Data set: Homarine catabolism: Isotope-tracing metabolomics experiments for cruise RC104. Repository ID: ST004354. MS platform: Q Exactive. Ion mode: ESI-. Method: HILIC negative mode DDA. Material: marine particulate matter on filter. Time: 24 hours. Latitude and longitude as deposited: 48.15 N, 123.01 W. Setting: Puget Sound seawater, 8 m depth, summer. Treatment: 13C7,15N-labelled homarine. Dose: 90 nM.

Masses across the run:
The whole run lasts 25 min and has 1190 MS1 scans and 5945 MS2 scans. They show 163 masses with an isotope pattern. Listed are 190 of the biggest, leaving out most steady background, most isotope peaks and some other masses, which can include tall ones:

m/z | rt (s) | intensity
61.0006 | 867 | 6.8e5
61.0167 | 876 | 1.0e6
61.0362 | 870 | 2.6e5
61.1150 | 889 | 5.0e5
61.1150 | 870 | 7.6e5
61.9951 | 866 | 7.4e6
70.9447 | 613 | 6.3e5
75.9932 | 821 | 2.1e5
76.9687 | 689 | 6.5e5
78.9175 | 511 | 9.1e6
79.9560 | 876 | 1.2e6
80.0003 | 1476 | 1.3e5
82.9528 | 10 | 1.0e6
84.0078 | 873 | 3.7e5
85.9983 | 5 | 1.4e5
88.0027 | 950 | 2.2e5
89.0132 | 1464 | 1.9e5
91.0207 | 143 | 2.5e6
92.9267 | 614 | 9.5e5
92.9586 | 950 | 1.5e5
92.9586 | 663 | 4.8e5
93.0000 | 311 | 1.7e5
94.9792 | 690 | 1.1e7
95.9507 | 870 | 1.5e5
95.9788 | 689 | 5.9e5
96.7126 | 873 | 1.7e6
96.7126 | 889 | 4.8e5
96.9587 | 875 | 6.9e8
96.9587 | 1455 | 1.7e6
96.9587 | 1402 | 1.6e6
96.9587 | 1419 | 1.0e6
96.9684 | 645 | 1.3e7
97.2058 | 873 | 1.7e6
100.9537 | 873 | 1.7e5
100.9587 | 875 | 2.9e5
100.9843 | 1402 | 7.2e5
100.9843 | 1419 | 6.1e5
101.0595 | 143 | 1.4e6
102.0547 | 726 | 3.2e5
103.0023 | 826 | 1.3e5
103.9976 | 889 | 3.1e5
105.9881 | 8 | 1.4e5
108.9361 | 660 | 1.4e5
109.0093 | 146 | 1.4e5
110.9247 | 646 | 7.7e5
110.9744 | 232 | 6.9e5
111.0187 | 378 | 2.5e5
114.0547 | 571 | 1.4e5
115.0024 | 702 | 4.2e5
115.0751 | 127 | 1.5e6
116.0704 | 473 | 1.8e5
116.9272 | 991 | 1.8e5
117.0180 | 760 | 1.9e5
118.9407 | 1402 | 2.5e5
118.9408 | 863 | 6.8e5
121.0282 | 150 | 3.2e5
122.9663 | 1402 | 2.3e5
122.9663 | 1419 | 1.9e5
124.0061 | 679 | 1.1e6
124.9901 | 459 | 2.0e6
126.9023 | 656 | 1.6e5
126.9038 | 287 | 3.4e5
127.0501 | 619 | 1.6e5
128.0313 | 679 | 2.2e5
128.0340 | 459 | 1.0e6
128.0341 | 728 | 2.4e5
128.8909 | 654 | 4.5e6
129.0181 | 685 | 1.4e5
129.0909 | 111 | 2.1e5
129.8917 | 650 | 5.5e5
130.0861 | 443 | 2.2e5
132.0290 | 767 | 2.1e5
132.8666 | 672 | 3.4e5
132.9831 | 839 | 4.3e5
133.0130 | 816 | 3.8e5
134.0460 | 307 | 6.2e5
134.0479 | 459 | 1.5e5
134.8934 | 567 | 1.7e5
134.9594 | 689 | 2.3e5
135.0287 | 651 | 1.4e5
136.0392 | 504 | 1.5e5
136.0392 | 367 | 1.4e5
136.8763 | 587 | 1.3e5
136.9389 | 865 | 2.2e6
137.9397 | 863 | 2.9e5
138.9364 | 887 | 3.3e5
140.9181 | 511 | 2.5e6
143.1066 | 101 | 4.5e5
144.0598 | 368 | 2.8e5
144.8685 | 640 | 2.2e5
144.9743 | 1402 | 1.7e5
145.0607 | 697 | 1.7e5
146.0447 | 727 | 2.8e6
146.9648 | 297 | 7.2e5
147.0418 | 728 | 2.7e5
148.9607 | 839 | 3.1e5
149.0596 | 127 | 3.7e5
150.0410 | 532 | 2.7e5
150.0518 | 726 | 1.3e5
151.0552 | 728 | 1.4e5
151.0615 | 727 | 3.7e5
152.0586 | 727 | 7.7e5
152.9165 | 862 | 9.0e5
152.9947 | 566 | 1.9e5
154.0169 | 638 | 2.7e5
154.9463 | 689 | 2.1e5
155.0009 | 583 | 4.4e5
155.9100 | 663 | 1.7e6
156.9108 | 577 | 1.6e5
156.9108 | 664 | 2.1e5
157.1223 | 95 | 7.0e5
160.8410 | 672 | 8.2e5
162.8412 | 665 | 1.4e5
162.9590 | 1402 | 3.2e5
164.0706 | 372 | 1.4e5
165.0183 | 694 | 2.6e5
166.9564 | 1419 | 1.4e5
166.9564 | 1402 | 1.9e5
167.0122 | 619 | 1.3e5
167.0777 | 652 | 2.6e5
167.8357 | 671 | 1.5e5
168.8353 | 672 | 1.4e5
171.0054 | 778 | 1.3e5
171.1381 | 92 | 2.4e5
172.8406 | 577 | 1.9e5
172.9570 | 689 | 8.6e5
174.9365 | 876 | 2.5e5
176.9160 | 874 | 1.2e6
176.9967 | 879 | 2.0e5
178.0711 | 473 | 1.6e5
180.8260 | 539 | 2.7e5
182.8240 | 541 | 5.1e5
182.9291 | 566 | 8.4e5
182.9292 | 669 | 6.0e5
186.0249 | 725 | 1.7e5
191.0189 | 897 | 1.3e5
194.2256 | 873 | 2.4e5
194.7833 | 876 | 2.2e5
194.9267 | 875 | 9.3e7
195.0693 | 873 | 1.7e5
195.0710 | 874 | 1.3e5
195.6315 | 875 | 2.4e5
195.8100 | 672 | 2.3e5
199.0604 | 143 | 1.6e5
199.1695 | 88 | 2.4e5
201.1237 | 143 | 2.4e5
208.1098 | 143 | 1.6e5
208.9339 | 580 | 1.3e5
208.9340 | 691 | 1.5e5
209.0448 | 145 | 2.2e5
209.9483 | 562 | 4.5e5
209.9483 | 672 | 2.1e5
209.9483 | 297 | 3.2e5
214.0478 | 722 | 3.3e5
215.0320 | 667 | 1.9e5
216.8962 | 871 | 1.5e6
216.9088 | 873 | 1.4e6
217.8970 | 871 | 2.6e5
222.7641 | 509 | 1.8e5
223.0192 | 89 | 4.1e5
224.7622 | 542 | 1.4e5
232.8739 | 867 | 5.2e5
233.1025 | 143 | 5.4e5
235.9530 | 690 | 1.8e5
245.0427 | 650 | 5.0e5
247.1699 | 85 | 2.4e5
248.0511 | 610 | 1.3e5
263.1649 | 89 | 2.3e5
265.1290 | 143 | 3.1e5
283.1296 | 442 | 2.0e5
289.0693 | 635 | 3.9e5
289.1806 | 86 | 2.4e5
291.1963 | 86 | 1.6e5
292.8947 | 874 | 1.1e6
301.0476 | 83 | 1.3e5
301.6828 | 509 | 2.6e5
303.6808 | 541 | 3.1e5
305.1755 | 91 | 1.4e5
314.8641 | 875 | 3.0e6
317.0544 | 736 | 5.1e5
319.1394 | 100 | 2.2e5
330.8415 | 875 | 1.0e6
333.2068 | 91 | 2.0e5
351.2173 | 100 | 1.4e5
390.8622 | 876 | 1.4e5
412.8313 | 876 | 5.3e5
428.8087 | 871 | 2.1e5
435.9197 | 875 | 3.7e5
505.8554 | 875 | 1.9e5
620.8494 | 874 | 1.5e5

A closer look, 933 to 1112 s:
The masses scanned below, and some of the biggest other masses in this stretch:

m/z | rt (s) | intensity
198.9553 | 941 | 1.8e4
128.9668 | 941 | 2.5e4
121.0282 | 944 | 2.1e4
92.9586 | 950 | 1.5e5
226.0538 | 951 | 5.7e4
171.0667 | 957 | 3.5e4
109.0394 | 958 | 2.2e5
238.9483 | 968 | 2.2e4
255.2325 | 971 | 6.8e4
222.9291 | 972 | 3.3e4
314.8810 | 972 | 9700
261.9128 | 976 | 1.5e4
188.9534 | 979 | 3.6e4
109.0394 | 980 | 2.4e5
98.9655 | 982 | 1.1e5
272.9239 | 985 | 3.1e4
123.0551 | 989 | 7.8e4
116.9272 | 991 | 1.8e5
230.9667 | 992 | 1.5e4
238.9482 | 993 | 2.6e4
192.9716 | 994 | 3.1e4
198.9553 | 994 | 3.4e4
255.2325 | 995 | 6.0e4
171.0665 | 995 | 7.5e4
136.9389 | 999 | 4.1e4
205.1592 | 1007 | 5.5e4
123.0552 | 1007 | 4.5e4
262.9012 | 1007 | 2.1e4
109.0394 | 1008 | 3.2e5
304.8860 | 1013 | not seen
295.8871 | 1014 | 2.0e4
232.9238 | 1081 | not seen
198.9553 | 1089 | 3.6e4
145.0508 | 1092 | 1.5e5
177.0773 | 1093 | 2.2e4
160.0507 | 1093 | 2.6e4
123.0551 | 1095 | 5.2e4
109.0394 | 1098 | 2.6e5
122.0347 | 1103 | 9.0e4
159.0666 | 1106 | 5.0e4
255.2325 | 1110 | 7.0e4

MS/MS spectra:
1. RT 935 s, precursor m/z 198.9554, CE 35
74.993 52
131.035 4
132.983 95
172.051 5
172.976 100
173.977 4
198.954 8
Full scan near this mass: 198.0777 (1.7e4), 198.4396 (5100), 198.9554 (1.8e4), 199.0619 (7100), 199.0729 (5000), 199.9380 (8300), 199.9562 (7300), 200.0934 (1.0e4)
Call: Likely inorganic or metal-containing ion. Estimated probability 0.80.

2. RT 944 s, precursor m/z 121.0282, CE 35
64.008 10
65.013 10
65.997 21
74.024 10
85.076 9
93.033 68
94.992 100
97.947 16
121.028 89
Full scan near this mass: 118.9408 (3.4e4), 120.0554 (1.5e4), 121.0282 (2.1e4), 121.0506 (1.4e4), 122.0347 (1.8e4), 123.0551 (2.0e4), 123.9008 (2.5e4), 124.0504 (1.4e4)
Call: Mass differences fit CO to 93.033. Formula: undetermined. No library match.

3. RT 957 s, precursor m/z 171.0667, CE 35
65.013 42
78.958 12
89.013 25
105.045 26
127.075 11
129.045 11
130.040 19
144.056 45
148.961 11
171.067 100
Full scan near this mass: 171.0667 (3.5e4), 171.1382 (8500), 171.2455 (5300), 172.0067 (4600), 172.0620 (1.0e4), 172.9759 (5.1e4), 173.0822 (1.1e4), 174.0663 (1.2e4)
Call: Best ion formula, uncertain: C9H7N4-. This spectrum alone may not be enough to confirm it.

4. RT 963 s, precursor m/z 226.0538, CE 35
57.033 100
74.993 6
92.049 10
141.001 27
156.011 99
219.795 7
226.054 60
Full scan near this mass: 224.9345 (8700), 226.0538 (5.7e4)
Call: The ion is C10H12NO3S-.

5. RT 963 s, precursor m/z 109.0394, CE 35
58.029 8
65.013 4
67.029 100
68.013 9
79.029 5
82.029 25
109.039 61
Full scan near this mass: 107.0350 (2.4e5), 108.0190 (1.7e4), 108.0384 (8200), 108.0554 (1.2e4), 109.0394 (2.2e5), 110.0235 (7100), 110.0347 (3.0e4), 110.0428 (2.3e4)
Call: Mass differences fit HCN to 82.029, C2H2O to 67.029. Formula: undetermined. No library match.

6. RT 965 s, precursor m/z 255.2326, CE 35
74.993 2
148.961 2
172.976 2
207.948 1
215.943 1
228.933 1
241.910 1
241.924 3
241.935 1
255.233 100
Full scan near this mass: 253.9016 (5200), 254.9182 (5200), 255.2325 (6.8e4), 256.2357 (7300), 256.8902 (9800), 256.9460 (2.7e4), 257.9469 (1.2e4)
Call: The ion is C16H31O2-.

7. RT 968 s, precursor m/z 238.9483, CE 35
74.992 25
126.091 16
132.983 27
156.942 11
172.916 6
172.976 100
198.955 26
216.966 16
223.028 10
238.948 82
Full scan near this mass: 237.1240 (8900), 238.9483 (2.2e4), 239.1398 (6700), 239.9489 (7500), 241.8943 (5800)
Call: Likely inorganic or metal-containing ion. Estimated probability 0.80.

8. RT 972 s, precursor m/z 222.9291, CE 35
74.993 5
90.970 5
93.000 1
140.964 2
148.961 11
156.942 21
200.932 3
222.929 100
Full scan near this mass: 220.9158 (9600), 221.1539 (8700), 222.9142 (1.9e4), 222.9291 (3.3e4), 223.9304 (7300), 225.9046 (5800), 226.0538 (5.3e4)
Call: Likely inorganic or metal-containing ion. Estimated probability 0.80.

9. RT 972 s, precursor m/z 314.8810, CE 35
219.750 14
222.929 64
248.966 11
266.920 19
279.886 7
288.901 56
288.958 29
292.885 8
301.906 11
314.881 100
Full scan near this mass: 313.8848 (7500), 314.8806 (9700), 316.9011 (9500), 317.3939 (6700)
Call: Likely inorganic or metal-containing ion. Estimated probability 0.80.

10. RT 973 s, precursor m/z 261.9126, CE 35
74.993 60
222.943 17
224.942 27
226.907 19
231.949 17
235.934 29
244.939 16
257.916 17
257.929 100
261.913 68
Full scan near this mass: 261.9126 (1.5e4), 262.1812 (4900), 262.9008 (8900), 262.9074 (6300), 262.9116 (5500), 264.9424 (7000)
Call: Likely inorganic or metal-containing ion. Estimated probability 0.80.

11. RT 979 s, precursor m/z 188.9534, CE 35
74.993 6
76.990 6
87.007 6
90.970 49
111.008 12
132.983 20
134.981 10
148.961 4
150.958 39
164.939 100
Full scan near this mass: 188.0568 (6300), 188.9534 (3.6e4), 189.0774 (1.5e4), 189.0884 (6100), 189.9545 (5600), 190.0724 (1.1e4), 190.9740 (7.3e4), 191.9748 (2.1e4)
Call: Likely inorganic or metal-containing ion. A better scan would help confirm this. Estimated probability 0.78.

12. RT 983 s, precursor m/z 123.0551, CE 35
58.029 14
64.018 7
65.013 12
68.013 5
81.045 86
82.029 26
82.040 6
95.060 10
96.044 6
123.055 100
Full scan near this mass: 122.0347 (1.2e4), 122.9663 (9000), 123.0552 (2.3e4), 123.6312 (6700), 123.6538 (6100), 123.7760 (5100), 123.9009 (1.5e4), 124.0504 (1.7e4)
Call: Mass differences fit CO to 95.060, C2H2O to 81.045. Formula: undetermined. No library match.

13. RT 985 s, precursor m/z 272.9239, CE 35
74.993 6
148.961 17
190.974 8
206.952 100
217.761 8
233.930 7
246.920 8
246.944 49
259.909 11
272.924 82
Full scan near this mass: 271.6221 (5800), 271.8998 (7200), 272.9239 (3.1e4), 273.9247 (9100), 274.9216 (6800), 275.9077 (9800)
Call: Likely inorganic or metal-containing ion. Estimated probability 0.80.

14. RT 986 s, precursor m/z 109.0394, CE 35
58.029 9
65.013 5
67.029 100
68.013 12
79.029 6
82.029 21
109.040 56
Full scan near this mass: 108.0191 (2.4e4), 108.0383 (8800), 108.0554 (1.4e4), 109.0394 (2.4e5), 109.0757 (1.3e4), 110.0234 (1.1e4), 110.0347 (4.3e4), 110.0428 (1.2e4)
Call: Mass differences fit HCN to 82.029, C2H2O to 67.029. Formula: undetermined. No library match.

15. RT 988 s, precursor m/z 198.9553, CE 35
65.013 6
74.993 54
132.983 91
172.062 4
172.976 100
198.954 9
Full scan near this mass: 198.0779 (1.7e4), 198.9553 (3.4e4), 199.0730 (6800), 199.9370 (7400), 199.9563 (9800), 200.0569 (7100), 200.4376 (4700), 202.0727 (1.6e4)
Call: Likely inorganic or metal-containing ion. Estimated probability 0.80.

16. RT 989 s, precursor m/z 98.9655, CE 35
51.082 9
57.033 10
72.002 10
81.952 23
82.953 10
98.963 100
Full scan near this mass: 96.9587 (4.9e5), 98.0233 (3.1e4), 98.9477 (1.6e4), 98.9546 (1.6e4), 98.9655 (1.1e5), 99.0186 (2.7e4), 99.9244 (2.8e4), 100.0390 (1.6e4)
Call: Likely inorganic or metal-containing ion. A better scan would help confirm this. Estimated probability 0.78.

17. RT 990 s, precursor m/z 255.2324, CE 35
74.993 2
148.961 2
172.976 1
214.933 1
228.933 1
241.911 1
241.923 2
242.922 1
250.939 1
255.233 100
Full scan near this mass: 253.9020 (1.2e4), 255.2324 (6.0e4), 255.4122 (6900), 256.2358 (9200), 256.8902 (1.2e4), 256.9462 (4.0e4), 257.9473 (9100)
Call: Best ion formula, uncertain: C16H31O2-.

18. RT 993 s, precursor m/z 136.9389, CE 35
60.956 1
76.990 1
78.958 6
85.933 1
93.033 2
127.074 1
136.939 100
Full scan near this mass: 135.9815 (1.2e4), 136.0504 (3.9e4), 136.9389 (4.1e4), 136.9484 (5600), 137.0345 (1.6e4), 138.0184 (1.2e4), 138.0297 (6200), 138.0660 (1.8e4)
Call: Likely inorganic or metal-containing ion. Estimated probability 0.80.

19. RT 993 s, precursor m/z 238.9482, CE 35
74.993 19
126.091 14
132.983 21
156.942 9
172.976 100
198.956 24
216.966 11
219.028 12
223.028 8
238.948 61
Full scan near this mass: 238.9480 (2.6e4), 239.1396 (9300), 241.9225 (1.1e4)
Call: Likely inorganic or metal-containing ion. Estimated probability 0.80.

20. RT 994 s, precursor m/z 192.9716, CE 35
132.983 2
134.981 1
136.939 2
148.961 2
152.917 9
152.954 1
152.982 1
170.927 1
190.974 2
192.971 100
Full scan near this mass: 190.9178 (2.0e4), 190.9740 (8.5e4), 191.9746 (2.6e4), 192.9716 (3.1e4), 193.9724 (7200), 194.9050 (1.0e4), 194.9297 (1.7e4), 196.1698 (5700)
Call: Likely inorganic or metal-containing ion. Estimated probability 0.80.

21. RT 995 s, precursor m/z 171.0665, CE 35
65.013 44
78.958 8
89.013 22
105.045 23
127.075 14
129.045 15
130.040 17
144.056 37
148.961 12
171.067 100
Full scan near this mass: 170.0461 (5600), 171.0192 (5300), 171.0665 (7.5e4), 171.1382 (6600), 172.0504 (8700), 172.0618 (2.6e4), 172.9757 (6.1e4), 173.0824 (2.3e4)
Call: Best ion formula, uncertain: C9H7N4-. This spectrum alone may not be enough to confirm it.

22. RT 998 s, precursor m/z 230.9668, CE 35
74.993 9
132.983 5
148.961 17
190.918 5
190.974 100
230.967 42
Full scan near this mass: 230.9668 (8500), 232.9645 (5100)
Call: Likely inorganic or metal-containing ion. Estimated probability 0.80.

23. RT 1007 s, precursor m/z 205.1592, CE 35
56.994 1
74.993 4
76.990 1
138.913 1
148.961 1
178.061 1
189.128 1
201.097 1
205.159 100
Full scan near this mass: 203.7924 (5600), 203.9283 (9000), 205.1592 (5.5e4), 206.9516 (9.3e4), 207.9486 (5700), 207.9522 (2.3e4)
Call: Best ion formula, uncertain: C14H21O-.

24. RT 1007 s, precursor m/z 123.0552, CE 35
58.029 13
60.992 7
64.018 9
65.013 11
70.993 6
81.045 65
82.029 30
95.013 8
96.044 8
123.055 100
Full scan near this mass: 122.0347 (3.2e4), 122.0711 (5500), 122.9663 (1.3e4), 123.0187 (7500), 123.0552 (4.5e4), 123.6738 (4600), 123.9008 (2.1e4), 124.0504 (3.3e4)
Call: Mass differences fit HCN to 96.044, C2H2O to 81.045. Formula: undetermined. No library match.

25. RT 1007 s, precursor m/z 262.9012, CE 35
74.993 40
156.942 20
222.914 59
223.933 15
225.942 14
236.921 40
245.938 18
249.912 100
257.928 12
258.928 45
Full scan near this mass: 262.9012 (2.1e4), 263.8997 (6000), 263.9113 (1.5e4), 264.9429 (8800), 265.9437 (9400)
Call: Likely inorganic or metal-containing ion. Estimated probability 0.80.

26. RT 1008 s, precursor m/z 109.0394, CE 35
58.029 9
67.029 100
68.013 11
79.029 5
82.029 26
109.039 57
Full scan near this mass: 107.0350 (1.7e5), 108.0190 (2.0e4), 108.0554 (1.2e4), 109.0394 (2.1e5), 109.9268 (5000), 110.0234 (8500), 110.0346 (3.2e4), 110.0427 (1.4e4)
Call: Mass differences fit HCN to 82.029, C2H2O to 67.029. Formula: undetermined. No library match.

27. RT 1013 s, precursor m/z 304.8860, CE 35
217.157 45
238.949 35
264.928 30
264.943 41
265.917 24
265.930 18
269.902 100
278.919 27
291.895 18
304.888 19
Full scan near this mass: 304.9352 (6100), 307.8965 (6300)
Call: Likely inorganic or metal-containing ion. Estimated probability 0.80.

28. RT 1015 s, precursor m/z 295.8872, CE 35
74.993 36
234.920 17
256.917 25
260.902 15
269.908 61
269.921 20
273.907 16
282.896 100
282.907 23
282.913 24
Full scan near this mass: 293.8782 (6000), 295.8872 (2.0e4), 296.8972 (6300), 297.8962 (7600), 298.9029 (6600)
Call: Likely inorganic or metal-containing ion. Estimated probability 0.80.

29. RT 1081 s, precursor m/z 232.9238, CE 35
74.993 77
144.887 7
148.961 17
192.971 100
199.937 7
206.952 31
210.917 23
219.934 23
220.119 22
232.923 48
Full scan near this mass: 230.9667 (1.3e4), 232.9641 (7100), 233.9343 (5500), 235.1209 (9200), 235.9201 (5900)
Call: Likely inorganic or metal-containing ion. Estimated probability 0.80.

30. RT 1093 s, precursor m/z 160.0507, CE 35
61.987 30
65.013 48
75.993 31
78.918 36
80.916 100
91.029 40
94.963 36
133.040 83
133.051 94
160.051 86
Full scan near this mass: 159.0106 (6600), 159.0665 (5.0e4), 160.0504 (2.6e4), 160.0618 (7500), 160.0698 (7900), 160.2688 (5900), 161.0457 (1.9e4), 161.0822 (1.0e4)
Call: Mass differences fit HCN to 133.040. Formula: undetermined. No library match.

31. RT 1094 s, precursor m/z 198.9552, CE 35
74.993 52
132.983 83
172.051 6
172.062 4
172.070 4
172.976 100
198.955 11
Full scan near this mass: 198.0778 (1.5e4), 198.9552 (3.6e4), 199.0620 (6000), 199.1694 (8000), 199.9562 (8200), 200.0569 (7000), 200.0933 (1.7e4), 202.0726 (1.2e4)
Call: Likely inorganic or metal-containing ion. Estimated probability 0.80.

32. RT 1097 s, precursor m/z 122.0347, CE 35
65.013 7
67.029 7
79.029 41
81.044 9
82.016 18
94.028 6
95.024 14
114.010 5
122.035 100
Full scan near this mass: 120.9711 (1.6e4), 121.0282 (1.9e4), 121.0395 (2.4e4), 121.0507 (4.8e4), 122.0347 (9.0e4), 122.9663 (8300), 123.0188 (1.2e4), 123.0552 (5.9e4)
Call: Mass differences fit HCN to 95.024, HNCO to 79.029. Formula: undetermined. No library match.

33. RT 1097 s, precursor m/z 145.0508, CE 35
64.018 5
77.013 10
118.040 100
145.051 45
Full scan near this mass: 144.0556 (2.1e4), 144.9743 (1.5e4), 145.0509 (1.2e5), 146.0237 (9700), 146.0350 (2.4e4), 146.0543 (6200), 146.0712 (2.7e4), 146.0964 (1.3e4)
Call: Best ion formula, uncertain: C6H9O4-. A better scan would help confirm this. Some main peaks are unassigned, so the spectrum may be mixed.

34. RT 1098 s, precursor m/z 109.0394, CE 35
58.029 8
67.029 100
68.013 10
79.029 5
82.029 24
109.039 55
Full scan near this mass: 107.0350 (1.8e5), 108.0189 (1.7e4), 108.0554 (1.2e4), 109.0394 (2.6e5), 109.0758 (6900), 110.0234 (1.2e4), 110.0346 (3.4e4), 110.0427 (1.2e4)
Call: Mass differences fit HCN to 82.029, C2H2O to 67.029. Formula: undetermined. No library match.

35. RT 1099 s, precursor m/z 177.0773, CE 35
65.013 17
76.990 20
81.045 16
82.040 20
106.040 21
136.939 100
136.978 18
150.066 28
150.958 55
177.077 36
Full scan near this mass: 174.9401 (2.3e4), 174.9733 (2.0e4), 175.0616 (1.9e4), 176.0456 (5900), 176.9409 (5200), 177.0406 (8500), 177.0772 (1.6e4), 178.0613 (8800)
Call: Mass differences fit HCN to 150.066. Formula: undetermined. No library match.

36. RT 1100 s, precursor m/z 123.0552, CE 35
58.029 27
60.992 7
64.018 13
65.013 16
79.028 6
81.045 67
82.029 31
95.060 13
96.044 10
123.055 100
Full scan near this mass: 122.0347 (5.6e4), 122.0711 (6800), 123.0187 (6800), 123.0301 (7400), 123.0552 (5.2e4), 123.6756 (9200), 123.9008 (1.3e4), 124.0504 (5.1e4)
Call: Mass differences fit HCN to 96.044, CO to 95.060, C2H2O to 81.045. Formula: undetermined. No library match.

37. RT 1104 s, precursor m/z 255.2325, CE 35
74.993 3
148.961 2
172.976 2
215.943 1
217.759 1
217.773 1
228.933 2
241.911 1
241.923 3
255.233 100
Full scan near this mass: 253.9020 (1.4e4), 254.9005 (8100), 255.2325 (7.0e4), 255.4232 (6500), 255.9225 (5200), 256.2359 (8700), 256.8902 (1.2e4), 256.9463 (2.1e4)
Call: Best ion formula, uncertain: C16H31O2-. A better scan would help confirm this.

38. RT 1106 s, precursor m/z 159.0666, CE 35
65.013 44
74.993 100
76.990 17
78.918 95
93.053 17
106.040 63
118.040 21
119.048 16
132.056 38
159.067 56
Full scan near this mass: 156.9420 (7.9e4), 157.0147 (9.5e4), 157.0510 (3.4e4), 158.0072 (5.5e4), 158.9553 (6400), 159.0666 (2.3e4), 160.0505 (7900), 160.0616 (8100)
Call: Best ion formula, uncertain: C8H7N4-. This spectrum alone may not be enough to confirm it.

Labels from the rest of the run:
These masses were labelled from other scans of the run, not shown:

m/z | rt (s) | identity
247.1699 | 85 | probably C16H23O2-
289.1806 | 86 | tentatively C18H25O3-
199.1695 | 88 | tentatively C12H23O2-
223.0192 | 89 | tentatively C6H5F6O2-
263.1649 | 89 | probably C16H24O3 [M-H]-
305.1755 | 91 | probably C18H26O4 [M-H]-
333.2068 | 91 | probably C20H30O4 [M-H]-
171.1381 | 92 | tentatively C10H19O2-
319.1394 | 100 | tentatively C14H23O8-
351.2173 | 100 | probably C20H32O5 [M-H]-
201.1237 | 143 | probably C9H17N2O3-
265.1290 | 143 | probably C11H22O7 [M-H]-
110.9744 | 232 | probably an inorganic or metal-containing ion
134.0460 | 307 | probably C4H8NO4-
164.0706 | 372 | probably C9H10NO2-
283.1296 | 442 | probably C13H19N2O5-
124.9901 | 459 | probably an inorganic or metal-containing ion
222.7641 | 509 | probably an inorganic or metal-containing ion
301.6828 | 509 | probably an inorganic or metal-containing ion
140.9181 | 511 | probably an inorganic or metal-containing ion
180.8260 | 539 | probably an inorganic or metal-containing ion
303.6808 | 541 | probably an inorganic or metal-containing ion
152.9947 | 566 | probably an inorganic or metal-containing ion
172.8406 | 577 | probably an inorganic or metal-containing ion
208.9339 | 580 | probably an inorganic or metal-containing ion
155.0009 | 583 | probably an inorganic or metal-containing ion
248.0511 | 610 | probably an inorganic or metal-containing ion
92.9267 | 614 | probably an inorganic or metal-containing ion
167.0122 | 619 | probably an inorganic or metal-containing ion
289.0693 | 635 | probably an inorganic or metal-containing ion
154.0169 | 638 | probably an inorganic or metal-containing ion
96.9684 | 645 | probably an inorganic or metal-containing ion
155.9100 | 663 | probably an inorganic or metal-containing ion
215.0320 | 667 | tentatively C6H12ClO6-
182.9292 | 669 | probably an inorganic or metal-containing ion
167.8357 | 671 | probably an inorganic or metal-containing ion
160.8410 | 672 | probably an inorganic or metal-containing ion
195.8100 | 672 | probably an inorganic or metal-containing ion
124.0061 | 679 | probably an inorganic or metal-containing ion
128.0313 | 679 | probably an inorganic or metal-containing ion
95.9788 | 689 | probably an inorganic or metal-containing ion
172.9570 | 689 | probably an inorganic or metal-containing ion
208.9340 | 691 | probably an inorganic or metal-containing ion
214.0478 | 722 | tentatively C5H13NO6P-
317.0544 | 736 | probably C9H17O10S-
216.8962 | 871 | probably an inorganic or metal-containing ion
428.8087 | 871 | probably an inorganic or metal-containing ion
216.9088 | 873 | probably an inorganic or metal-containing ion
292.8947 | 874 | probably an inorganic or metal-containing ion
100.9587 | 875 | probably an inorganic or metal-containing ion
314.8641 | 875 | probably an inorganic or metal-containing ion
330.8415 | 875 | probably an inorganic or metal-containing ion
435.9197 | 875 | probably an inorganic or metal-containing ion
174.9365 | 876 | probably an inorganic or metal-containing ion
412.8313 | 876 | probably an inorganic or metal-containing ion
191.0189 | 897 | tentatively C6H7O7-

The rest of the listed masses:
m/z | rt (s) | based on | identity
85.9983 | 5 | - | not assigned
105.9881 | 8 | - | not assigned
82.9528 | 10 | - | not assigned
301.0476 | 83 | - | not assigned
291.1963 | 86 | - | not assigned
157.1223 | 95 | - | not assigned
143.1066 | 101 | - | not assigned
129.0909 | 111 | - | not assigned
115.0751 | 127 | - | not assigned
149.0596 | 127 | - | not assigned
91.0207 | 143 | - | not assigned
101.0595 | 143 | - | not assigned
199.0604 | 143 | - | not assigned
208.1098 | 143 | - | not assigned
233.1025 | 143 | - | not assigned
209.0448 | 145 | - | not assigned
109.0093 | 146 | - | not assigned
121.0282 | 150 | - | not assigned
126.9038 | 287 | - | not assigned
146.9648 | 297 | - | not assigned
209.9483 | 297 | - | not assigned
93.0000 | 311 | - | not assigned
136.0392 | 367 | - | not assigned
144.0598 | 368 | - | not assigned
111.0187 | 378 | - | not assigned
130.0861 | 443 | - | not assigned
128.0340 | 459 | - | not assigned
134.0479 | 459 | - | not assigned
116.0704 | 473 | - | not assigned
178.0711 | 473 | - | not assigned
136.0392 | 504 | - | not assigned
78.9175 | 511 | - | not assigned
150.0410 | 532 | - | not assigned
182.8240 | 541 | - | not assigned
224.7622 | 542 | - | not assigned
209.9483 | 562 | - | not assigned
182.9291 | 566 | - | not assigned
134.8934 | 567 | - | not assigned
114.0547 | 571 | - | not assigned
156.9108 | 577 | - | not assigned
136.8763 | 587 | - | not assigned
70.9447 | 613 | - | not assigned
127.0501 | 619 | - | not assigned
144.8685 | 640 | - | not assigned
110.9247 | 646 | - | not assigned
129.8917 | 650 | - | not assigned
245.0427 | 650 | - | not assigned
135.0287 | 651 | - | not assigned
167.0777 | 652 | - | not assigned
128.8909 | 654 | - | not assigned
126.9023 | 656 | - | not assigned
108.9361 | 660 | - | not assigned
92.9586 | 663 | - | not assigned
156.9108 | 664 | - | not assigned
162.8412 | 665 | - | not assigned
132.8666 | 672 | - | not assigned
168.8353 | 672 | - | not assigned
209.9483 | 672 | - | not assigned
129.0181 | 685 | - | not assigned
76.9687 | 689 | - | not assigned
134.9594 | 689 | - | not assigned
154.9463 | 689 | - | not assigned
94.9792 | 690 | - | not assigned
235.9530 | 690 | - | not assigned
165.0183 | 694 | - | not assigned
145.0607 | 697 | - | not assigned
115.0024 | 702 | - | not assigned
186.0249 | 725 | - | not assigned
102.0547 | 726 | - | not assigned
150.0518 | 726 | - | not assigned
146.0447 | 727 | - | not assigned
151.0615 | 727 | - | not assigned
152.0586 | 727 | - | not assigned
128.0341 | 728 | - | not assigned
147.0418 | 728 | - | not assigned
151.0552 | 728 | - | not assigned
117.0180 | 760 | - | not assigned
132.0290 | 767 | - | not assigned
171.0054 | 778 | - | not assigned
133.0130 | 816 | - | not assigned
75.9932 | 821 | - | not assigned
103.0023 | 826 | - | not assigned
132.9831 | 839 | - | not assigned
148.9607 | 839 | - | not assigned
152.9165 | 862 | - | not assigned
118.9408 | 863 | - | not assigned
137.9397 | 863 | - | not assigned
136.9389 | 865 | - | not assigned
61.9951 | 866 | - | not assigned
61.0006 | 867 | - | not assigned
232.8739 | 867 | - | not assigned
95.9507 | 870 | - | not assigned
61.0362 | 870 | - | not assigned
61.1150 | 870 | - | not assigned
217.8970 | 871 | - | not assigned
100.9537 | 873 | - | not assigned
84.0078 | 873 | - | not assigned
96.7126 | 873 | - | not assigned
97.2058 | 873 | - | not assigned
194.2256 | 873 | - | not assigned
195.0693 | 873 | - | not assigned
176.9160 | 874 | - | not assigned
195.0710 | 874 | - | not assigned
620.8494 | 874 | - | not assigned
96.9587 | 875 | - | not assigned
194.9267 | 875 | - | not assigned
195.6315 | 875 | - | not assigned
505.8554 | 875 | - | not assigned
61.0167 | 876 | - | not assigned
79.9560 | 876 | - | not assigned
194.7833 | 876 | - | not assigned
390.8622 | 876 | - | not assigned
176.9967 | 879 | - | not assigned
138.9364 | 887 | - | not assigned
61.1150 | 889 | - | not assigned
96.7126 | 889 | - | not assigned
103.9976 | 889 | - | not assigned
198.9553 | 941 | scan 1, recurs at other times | probably an inorganic or metal-containing ion (perhaps background, or a peak's tail)
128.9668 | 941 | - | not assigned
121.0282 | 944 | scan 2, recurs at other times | not assigned (perhaps background, or a peak's tail)
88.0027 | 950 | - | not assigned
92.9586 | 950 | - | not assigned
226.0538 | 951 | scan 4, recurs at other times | probably C10H12NO3S- (perhaps background, or a peak's tail)
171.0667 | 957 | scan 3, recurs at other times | tentatively C9H7N4- (perhaps background, or a peak's tail)
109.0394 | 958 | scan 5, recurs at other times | not assigned (perhaps background, or a peak's tail)
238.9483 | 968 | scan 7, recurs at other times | probably an inorganic or metal-containing ion (perhaps background, or a peak's tail)
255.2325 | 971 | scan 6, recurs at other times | probably C16H31O2- (perhaps background, or a peak's tail)
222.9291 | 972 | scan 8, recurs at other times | probably an inorganic or metal-containing ion (perhaps background, or a peak's tail)
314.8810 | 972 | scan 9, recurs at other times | probably an inorganic or metal-containing ion (perhaps background, or a peak's tail)
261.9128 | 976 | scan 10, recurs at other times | probably an inorganic or metal-containing ion (perhaps background, or a peak's tail)
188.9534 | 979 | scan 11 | probably an inorganic or metal-containing ion
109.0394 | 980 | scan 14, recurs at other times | not assigned (perhaps background, or a peak's tail)
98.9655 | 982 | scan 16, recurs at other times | probably an inorganic or metal-containing ion (perhaps background, or a peak's tail)
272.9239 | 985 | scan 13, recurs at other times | probably an inorganic or metal-containing ion (perhaps background, or a peak's tail)
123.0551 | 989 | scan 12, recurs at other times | not assigned (perhaps background, or a peak's tail)
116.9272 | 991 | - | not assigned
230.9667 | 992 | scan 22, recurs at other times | probably an inorganic or metal-containing ion (perhaps background, or a peak's tail)
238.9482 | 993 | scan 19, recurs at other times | probably an inorganic or metal-containing ion (perhaps background, or a peak's tail)
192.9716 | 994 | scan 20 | probably an inorganic or metal-containing ion
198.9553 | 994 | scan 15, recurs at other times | probably an inorganic or metal-containing ion (perhaps background, or a peak's tail)
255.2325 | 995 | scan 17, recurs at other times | tentatively C16H31O2- (perhaps background, or a peak's tail)
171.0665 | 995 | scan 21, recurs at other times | tentatively C9H7N4- (perhaps background, or a peak's tail)
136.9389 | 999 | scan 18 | probably an inorganic or metal-containing ion
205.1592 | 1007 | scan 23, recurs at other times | tentatively C14H21O- (perhaps background, or a peak's tail)
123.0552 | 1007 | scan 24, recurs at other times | not assigned (perhaps background, or a peak's tail)
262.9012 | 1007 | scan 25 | probably an inorganic or metal-containing ion
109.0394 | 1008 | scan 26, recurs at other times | not assigned (perhaps background, or a peak's tail)
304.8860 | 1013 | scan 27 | probably an inorganic or metal-containing ion (not in the survey scan, so doubtful)
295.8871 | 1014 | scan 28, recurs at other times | probably an inorganic or metal-containing ion (perhaps background, or a peak's tail)
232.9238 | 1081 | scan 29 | probably an inorganic or metal-containing ion (not in the survey scan, so doubtful)
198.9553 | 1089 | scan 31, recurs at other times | probably an inorganic or metal-containing ion (perhaps background, or a peak's tail)
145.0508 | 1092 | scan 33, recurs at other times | tentatively C6H9O4- (the spectrum may be mixed) (perhaps background, or a peak's tail)
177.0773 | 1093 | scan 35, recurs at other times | not assigned (perhaps background, or a peak's tail)
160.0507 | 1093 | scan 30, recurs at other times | not assigned (perhaps background, or a peak's tail)
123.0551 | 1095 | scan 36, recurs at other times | not assigned (perhaps background, or a peak's tail)
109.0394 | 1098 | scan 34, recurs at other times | not assigned (perhaps background, or a peak's tail)
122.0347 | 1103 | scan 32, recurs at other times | not assigned (perhaps background, or a peak's tail)
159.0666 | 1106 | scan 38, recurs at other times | tentatively C8H7N4- (perhaps background, or a peak's tail)
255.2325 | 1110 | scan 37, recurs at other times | tentatively C16H31O2- (perhaps background, or a peak's tail)
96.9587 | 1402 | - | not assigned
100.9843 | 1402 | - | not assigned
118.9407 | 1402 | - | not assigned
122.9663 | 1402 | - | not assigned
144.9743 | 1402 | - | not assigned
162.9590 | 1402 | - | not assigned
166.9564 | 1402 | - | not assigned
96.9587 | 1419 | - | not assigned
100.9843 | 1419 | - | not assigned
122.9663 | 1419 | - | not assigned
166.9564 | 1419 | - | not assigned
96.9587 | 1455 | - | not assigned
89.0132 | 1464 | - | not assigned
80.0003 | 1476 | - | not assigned